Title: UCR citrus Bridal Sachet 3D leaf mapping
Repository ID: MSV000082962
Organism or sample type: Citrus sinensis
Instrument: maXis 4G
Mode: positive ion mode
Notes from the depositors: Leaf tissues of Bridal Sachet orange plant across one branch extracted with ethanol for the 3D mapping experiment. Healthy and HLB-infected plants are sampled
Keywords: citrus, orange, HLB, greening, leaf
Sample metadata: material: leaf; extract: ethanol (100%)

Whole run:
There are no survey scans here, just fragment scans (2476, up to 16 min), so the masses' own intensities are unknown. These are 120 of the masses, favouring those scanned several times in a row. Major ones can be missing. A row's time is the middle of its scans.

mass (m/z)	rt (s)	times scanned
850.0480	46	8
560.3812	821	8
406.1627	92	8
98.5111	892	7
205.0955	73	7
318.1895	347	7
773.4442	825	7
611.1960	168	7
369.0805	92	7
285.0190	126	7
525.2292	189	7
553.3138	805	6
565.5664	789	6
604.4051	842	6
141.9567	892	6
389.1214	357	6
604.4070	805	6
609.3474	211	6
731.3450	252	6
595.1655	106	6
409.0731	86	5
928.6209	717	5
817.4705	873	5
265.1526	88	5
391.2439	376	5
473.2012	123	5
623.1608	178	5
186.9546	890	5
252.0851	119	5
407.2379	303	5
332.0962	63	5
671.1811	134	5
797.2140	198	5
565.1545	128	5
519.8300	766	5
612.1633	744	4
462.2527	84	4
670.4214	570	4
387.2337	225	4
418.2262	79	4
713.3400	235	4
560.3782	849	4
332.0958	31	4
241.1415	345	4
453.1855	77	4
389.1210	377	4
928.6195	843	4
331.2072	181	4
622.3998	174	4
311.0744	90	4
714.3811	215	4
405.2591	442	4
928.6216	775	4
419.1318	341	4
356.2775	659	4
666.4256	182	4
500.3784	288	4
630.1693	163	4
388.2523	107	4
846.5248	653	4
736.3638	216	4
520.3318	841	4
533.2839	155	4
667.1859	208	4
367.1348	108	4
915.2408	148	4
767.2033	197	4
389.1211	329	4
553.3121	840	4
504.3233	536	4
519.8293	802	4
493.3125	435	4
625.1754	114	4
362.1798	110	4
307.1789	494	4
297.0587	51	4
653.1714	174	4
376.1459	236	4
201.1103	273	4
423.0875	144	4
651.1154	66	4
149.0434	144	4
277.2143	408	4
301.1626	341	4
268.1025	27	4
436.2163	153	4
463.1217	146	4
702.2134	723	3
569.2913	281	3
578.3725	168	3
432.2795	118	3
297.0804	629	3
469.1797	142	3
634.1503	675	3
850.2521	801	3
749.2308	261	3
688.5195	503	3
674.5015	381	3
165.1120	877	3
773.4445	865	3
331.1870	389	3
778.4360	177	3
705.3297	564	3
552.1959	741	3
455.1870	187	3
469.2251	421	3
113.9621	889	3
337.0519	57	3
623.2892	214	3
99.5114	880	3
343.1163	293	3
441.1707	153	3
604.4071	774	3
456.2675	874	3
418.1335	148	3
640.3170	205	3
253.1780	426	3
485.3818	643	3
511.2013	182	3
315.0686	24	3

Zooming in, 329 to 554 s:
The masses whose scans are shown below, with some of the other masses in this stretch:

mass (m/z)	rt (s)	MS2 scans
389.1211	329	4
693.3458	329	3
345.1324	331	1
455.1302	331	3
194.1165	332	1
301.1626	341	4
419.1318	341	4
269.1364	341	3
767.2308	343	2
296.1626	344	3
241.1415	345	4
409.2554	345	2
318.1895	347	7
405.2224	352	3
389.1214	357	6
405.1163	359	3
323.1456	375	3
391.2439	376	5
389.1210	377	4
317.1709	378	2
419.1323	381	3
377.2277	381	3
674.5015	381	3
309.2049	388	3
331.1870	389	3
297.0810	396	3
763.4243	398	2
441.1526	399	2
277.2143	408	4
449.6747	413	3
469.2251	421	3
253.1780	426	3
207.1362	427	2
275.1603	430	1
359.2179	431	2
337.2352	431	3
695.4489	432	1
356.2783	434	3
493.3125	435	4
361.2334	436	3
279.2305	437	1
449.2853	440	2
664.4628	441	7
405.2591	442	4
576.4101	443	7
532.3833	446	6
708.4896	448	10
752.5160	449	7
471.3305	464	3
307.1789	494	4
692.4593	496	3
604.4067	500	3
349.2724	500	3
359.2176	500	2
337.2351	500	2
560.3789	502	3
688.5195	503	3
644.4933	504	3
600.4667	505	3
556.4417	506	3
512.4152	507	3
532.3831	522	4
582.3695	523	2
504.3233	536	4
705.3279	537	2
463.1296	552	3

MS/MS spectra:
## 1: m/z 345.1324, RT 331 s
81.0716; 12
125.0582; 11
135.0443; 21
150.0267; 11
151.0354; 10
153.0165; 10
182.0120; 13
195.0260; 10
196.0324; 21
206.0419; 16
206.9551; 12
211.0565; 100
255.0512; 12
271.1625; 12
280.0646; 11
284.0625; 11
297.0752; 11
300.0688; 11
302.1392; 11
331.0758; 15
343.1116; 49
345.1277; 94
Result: Ion formula probably C19H21O6+. Some main peaks are unassigned, so the spectrum may be mixed.

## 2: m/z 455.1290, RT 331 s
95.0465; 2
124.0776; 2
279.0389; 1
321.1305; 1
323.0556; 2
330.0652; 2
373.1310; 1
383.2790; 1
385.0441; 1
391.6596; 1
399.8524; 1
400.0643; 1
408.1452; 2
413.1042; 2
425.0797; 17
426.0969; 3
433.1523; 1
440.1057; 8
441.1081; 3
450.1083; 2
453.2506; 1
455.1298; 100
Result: The ion is C22H24NaO9+. This scan alone may not settle the call.
Fragment ions: 95.0465: C4H8NaO+; 425.0797: C20H18NaO9+ (loss of C2H6); 455.1298: C22H24NaO9+ precursor

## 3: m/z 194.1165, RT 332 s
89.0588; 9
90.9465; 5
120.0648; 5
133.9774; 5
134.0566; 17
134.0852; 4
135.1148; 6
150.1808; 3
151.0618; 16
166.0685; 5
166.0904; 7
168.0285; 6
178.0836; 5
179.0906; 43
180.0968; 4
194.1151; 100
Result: Likely Ethyl 4-(dimethylamino)benzoate, CCOC(=O)c1ccc(N(C)C)cc1 (C11H15NO2, [M+H]+).

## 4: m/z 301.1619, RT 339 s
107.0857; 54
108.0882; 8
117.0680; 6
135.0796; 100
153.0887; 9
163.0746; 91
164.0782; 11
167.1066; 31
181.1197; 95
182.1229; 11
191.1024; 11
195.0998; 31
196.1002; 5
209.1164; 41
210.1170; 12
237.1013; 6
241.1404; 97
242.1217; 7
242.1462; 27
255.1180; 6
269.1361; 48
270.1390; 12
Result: Ion C15H25O6+, likely [M+H]+ of C15H24O6; structure open.
Fragment ions: 107.0857: C8H11+ (loss of C7H14O6); 117.0680: C9H9+; 135.0796: C9H11O+ (loss of C6H14O5); 153.0887: C9H13O2+ (loss of C6H12O4); 163.0746: C10H11O2+; 167.1066: C10H15O2+ (loss of C5H10O4); 181.1197: C11H17O2+ (loss of C4H8O4); 195.0998: C11H15O3+ (loss of C4H10O3); 209.1164: C12H17O3+ (loss of C3H8O3); 241.1404: C13H21O4+ (loss of C2H4O2); 269.1361: C14H21O5+ (loss of CH4O)

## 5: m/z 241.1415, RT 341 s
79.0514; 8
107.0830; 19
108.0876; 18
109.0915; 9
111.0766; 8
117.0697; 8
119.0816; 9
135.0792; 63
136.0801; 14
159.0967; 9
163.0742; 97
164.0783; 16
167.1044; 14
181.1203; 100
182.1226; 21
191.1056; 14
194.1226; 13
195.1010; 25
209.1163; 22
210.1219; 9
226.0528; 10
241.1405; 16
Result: Ion C13H21O4+, likely [M+H]+ of C13H20O4; structure open.
Fragment ions: 117.0697: C9H9+; 135.0792: C9H11O+ (loss of C4H10O3); 163.0742: C10H11O2+; 167.1044: C10H15O2+ (loss of C3H6O2); 181.1203: C11H17O2+ (loss of C2H4O2); 191.1056: C12H15O2+; 195.1010: C11H15O3+ (loss of C2H6O); 209.1163: C12H17O3+ (loss of CH4O); 241.1405: C13H21O4+ precursor

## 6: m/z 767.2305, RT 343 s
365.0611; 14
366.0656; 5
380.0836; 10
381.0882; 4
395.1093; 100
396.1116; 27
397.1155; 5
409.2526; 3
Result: The ion is C40H40NaO14+. Class: Flavonoids.

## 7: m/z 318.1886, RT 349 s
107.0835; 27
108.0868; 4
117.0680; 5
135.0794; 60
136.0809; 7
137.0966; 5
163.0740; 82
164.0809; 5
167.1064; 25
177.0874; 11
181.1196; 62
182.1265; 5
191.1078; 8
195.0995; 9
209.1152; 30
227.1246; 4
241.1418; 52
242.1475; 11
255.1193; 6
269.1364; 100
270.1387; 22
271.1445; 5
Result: Ion C15H28NO6+, likely [M+NH4]+ of C15H24O6; structure open.
Fragment ions: 107.0835: C8H11+; 117.0680: C9H9+; 135.0794: C9H11O+; 137.0966: C9H13O+ (loss of C6H15NO5); 163.0740: C10H11O2+; 167.1064: C10H15O2+ (loss of C5H13NO4); 181.1196: C11H17O2+ (loss of C4H11NO4); 209.1152: C12H17O3+; 227.1246: C12H19O4+ (loss of C3H9NO2); 241.1418: C13H21O4+ (loss of C2H7NO2); 255.1193: C13H19O5+; 269.1364: C14H21O5+

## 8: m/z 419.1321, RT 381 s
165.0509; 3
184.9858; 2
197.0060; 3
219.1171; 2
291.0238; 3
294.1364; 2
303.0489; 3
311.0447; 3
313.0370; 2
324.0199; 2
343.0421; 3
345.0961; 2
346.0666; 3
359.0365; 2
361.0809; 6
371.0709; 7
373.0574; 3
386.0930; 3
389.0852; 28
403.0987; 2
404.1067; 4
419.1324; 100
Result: Ion C21H23O9+, likely [M+H]+ of C21H22O9; structure open.
Possible structures for C21H22O9 [M+H]+ (probability): Natsudaidain, COc1ccc(-c2oc3c(OC)c(OC)c(OC)c(OC)c3c(=O)c2O)cc1OC: 0.18; 8-Hydroxy-3,5,7,3',4',5'-hexamethoxyflavone, COc1cc(-c2oc3c(O)c(OC)cc(OC)c3c(=O)c2OC)cc(OC)c1OC: 0.03; not listed: 0.79
Fragment ions: 197.0060: C8H5O6+; 219.1171: C17H15+; 303.0489: C15H11O7+ (loss of C6H12O2); 345.0961: C18H17O7+ (loss of C3H6O2); 371.0709: C19H15O8+; 389.0852: C19H17O9+ (loss of C2H6); 403.0987: C20H19O9+ (loss of CH4); 419.1324: C21H23O9+ precursor

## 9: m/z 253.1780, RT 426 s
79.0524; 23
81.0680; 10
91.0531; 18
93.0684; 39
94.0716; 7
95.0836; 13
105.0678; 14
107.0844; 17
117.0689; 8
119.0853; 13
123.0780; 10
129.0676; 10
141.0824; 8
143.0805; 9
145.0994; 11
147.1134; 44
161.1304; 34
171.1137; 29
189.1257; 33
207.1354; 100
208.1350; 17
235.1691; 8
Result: The ion is C15H25O3+. This scan alone may not settle the call.
Fragment ions: 79.0524: C6H7+ (loss of C9H18O3); 81.0680: C6H9+ (loss of C9H16O3); 91.0531: C7H7+ (loss of C8H18O3); 93.0684: C7H9+ (loss of C8H16O3); 95.0836: C7H11+ (loss of C8H14O3); 105.0678: C8H9+ (loss of C7H16O3); 107.0844: C8H11+ (loss of C7H14O3); 117.0689: C9H9+; 119.0853: C9H11+ (loss of C6H14O3); 129.0676: C10H9+; 161.1304: C12H17+ (loss of C3H8O3); 189.1257: C13H17O+; 207.1354: C13H19O2+ (loss of C2H6O); 235.1691: C15H23O2+ (loss of H2O)

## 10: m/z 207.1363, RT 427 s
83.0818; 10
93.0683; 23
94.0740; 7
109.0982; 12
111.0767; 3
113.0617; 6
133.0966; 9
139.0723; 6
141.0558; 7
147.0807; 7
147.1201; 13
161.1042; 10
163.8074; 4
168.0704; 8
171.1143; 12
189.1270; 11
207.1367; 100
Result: The ion is C13H19O2+. This scan alone may not settle the call.

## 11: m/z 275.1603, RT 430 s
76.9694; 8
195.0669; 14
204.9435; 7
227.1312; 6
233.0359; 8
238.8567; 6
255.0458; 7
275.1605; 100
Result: The ion is C15H24NaO3+. Another ion of the same compound would help confirm this.

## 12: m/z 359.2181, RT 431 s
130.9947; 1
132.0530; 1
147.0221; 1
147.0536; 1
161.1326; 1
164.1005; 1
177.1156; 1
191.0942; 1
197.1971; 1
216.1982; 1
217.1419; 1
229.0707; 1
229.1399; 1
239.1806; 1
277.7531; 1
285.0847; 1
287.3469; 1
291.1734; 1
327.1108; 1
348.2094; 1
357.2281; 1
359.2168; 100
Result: Ion formula probably C20H32NaO4+. This scan alone may not settle the call.

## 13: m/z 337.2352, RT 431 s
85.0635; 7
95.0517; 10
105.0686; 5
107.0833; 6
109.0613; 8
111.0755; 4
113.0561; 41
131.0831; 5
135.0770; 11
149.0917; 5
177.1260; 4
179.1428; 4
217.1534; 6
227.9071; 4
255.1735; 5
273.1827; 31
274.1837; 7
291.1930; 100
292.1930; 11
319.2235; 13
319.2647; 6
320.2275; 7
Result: Ion C20H33O4+, likely [M+H]+ of C20H32O4; structure open. This scan alone may not settle the call.
Fragment ions: 85.0635: C5H9O+; 105.0686: C8H9+; 107.0833: C8H11+; 131.0831: C10H11+; 177.1260: C12H17O+ (loss of C8H16O3); 179.1428: C12H19O+ (loss of C8H14O3); 255.1735: C18H23O+; 273.1827: C18H25O2+; 291.1930: C18H27O3+ (loss of C2H6O); 319.2235: C20H31O3+ (loss of H2O)

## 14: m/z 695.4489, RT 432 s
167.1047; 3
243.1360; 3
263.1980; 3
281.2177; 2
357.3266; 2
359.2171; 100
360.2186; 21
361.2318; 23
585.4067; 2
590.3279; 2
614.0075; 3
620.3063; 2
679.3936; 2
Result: Comes out with scan 13, and together they fit one molecule, C20H32O4, as [M+H]+ there and [2M+Na]+ here. The ion is then C40H64NaO8+.

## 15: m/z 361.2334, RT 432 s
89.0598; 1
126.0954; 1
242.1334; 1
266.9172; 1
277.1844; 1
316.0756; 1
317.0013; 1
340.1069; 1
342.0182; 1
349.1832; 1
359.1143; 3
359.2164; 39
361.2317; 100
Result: Ion formula probably C20H34NaO4+. This scan alone may not settle the call.

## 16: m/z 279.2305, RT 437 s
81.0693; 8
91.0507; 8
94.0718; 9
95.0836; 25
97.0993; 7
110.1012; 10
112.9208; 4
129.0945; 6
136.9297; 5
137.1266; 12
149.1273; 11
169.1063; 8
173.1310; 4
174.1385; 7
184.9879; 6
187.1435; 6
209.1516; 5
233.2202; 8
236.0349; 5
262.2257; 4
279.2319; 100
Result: The ion is C18H31O2+. This scan alone may not settle the call.

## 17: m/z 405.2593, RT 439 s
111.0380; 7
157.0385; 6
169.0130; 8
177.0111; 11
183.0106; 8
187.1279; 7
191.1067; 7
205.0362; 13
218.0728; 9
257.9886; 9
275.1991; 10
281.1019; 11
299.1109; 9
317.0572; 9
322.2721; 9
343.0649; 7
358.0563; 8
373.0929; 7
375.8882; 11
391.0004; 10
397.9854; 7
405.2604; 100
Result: Ion formula probably C22H38NaO5+. Another ion of the same compound would help confirm this.

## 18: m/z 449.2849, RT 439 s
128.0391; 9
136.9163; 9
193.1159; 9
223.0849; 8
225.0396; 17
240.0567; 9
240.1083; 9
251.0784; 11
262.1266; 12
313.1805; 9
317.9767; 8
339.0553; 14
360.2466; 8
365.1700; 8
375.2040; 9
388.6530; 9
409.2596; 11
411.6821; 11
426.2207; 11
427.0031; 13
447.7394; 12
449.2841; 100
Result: The ion is C24H42NaO6+. Another ion of the same compound would help confirm this.

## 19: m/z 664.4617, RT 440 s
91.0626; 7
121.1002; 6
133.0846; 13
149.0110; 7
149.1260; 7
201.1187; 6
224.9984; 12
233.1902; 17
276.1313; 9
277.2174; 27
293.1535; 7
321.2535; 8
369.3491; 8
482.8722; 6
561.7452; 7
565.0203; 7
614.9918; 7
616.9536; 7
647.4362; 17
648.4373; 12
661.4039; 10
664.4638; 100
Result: Ion formula probably C34H66NO11+. This scan alone may not settle the call.

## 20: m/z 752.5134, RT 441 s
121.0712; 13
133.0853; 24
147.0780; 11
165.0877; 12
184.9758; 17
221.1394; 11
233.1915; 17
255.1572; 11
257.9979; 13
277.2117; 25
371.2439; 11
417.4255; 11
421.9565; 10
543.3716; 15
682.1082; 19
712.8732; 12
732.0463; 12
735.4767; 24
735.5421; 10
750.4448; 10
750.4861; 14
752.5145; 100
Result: Ion formula probably C38H74NO13+. This scan alone may not settle the call.

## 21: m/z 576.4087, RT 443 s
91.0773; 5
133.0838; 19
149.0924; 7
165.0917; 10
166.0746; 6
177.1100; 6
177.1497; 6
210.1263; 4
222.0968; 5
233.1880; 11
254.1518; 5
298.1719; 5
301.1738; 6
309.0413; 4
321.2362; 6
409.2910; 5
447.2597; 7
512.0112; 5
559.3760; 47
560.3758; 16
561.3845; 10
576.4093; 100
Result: The ion is C30H58NO9+. This scan alone may not settle the call.
Fragment ions: 133.0838: C6H13O3+; 177.1100: C8H17O4+; 210.1263: C15H16N+; 222.0968: C8H16NO6+; 233.1880: C16H25O+; 254.1518: C17H20NO+; 447.2597: C22H39O9+ (loss of C8H19N); 559.3760: C30H55O9+ (loss of NH3); 560.3758: C29H54NO9+ (loss of CH4); 576.4093: C30H58NO9+ precursor

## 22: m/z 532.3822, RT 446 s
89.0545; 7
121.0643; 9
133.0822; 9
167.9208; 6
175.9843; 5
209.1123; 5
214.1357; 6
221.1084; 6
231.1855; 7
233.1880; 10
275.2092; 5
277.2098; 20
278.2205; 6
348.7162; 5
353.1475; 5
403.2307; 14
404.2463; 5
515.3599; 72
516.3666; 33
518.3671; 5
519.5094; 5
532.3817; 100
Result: The ion is C28H54NO8+. This scan alone may not settle the call.

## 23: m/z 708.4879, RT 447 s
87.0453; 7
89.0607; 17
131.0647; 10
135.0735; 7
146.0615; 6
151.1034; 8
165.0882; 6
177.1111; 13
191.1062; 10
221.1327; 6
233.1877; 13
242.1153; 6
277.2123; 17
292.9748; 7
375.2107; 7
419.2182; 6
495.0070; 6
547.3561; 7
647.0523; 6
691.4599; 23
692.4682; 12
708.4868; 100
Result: The ion is C36H70NO12+. This scan alone may not settle the call.

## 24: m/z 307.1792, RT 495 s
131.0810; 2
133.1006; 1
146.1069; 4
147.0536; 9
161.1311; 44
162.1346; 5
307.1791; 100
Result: Level 2: Fenazaquin | C20H22N2O | [M+H]+ | CC(C)(C)c1ccc(CCOc2ncnc3ccccc23)cc1.
Fragment ions: 133.1006: C10H13+ from *c1ccc(C(C)(C)C)cc1; 147.0536: C8H7N2O+ from *Oc1ncnc2ccccc12; 161.1311: C12H17+ from *CCc1ccc(C(C)(C)C)cc1; 307.1791: C20H23N2O+ precursor

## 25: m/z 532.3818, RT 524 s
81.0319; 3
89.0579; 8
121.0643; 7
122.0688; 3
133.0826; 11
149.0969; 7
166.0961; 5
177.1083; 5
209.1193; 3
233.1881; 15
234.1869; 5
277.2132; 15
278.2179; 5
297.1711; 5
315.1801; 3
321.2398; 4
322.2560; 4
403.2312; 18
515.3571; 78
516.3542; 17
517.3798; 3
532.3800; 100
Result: The ion is C28H54NO8+.
Fragment ions: 81.0319: C5H5O+; 121.0643: C8H9O+; 233.1881: C16H25O+; 277.2132: C18H29O2+; 315.1801: C16H27O6+; 322.2560: C16H36NO5+; 403.2312: C20H35O8+ (loss of C8H19N); 515.3571: C28H51O8+ (loss of NH3); 516.3542: C27H50NO8+ (loss of CH4); 532.3800: C28H54NO8+ precursor

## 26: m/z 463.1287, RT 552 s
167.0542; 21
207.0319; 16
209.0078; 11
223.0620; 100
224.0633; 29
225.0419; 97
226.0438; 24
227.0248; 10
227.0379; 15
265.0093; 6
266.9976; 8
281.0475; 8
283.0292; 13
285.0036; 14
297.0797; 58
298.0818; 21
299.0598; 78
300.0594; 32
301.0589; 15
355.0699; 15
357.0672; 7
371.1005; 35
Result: Reads as siloxane background ion.

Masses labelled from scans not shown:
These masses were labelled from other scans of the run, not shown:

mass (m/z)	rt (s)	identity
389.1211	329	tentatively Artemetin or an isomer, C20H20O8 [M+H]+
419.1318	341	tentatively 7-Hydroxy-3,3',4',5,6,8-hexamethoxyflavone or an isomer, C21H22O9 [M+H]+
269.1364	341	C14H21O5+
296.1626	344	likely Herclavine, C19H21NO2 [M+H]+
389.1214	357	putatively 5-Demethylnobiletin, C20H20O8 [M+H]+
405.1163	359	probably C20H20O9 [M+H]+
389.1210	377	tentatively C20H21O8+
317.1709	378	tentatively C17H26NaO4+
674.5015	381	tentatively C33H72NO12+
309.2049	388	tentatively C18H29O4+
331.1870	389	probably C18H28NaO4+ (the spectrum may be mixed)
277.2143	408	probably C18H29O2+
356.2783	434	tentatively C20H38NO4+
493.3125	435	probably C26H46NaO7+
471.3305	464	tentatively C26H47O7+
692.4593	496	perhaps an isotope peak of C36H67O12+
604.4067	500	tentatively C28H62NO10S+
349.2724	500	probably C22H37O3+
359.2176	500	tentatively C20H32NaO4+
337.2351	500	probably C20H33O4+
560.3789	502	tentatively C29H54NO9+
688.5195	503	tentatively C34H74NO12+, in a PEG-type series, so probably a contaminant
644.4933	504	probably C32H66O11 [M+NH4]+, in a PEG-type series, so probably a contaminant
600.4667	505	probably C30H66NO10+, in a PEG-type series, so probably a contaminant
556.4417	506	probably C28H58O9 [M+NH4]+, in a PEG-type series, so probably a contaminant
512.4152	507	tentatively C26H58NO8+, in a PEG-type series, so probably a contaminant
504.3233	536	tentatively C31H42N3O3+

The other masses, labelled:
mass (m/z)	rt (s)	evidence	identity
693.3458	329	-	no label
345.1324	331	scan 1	tentatively C19H21O6+ (the spectrum may be mixed)
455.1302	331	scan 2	probably C22H24NaO9+
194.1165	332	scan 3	likely Ethyl 4-(dimethylamino)benzoate, C11H15NO2 [M+H]+
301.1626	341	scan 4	probably C15H24O6 [M+H]+
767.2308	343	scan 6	C40H40NaO14+
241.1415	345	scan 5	probably C13H20O4 [M+H]+
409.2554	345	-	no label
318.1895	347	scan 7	probably C15H24O6 [M+NH4]+
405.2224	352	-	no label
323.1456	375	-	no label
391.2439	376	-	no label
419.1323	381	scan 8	probably C21H22O9 [M+H]+
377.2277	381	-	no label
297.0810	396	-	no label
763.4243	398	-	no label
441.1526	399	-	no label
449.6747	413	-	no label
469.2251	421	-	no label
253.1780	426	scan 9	probably C15H25O3+
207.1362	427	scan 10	probably C13H19O2+
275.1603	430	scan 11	probably C15H24NaO3+
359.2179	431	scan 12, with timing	probably [M+Na]+ of the molecule that gives 337.2352 (C20H32O4)
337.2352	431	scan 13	probably C20H32O4 [M+H]+
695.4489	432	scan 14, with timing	probably [2M+Na]+ of the molecule that gives 337.2352 (C20H32O4)
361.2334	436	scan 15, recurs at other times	tentatively C20H34NaO4+ (perhaps background, or a peak's tail)
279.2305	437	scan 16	probably C18H31O2+
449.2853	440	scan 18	probably C24H42NaO6+
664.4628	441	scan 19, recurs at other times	tentatively C34H66NO11+ (perhaps background, or a peak's tail)
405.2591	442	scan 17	tentatively C22H38NaO5+
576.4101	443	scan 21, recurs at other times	probably C30H58NO9+ (perhaps background, or a peak's tail)
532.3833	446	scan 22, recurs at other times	probably C28H54NO8+ (perhaps background, or a peak's tail)
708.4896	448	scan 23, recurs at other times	probably C36H70NO12+ (perhaps background, or a peak's tail)
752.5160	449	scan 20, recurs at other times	tentatively C38H74NO13+ (perhaps background, or a peak's tail)
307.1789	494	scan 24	putatively Fenazaquin, C20H22N2O [M+H]+
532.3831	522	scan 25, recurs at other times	C28H54NO8+ (perhaps background, or a peak's tail)
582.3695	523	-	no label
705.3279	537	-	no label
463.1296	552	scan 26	probably a siloxane background ion

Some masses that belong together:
- At 431 s, 3 masses probably come from one molecule, C20H32O4: 337.2352 [M+H]+, 359.2179 [M+Na]+ and 695.4489 [2M+Na]+.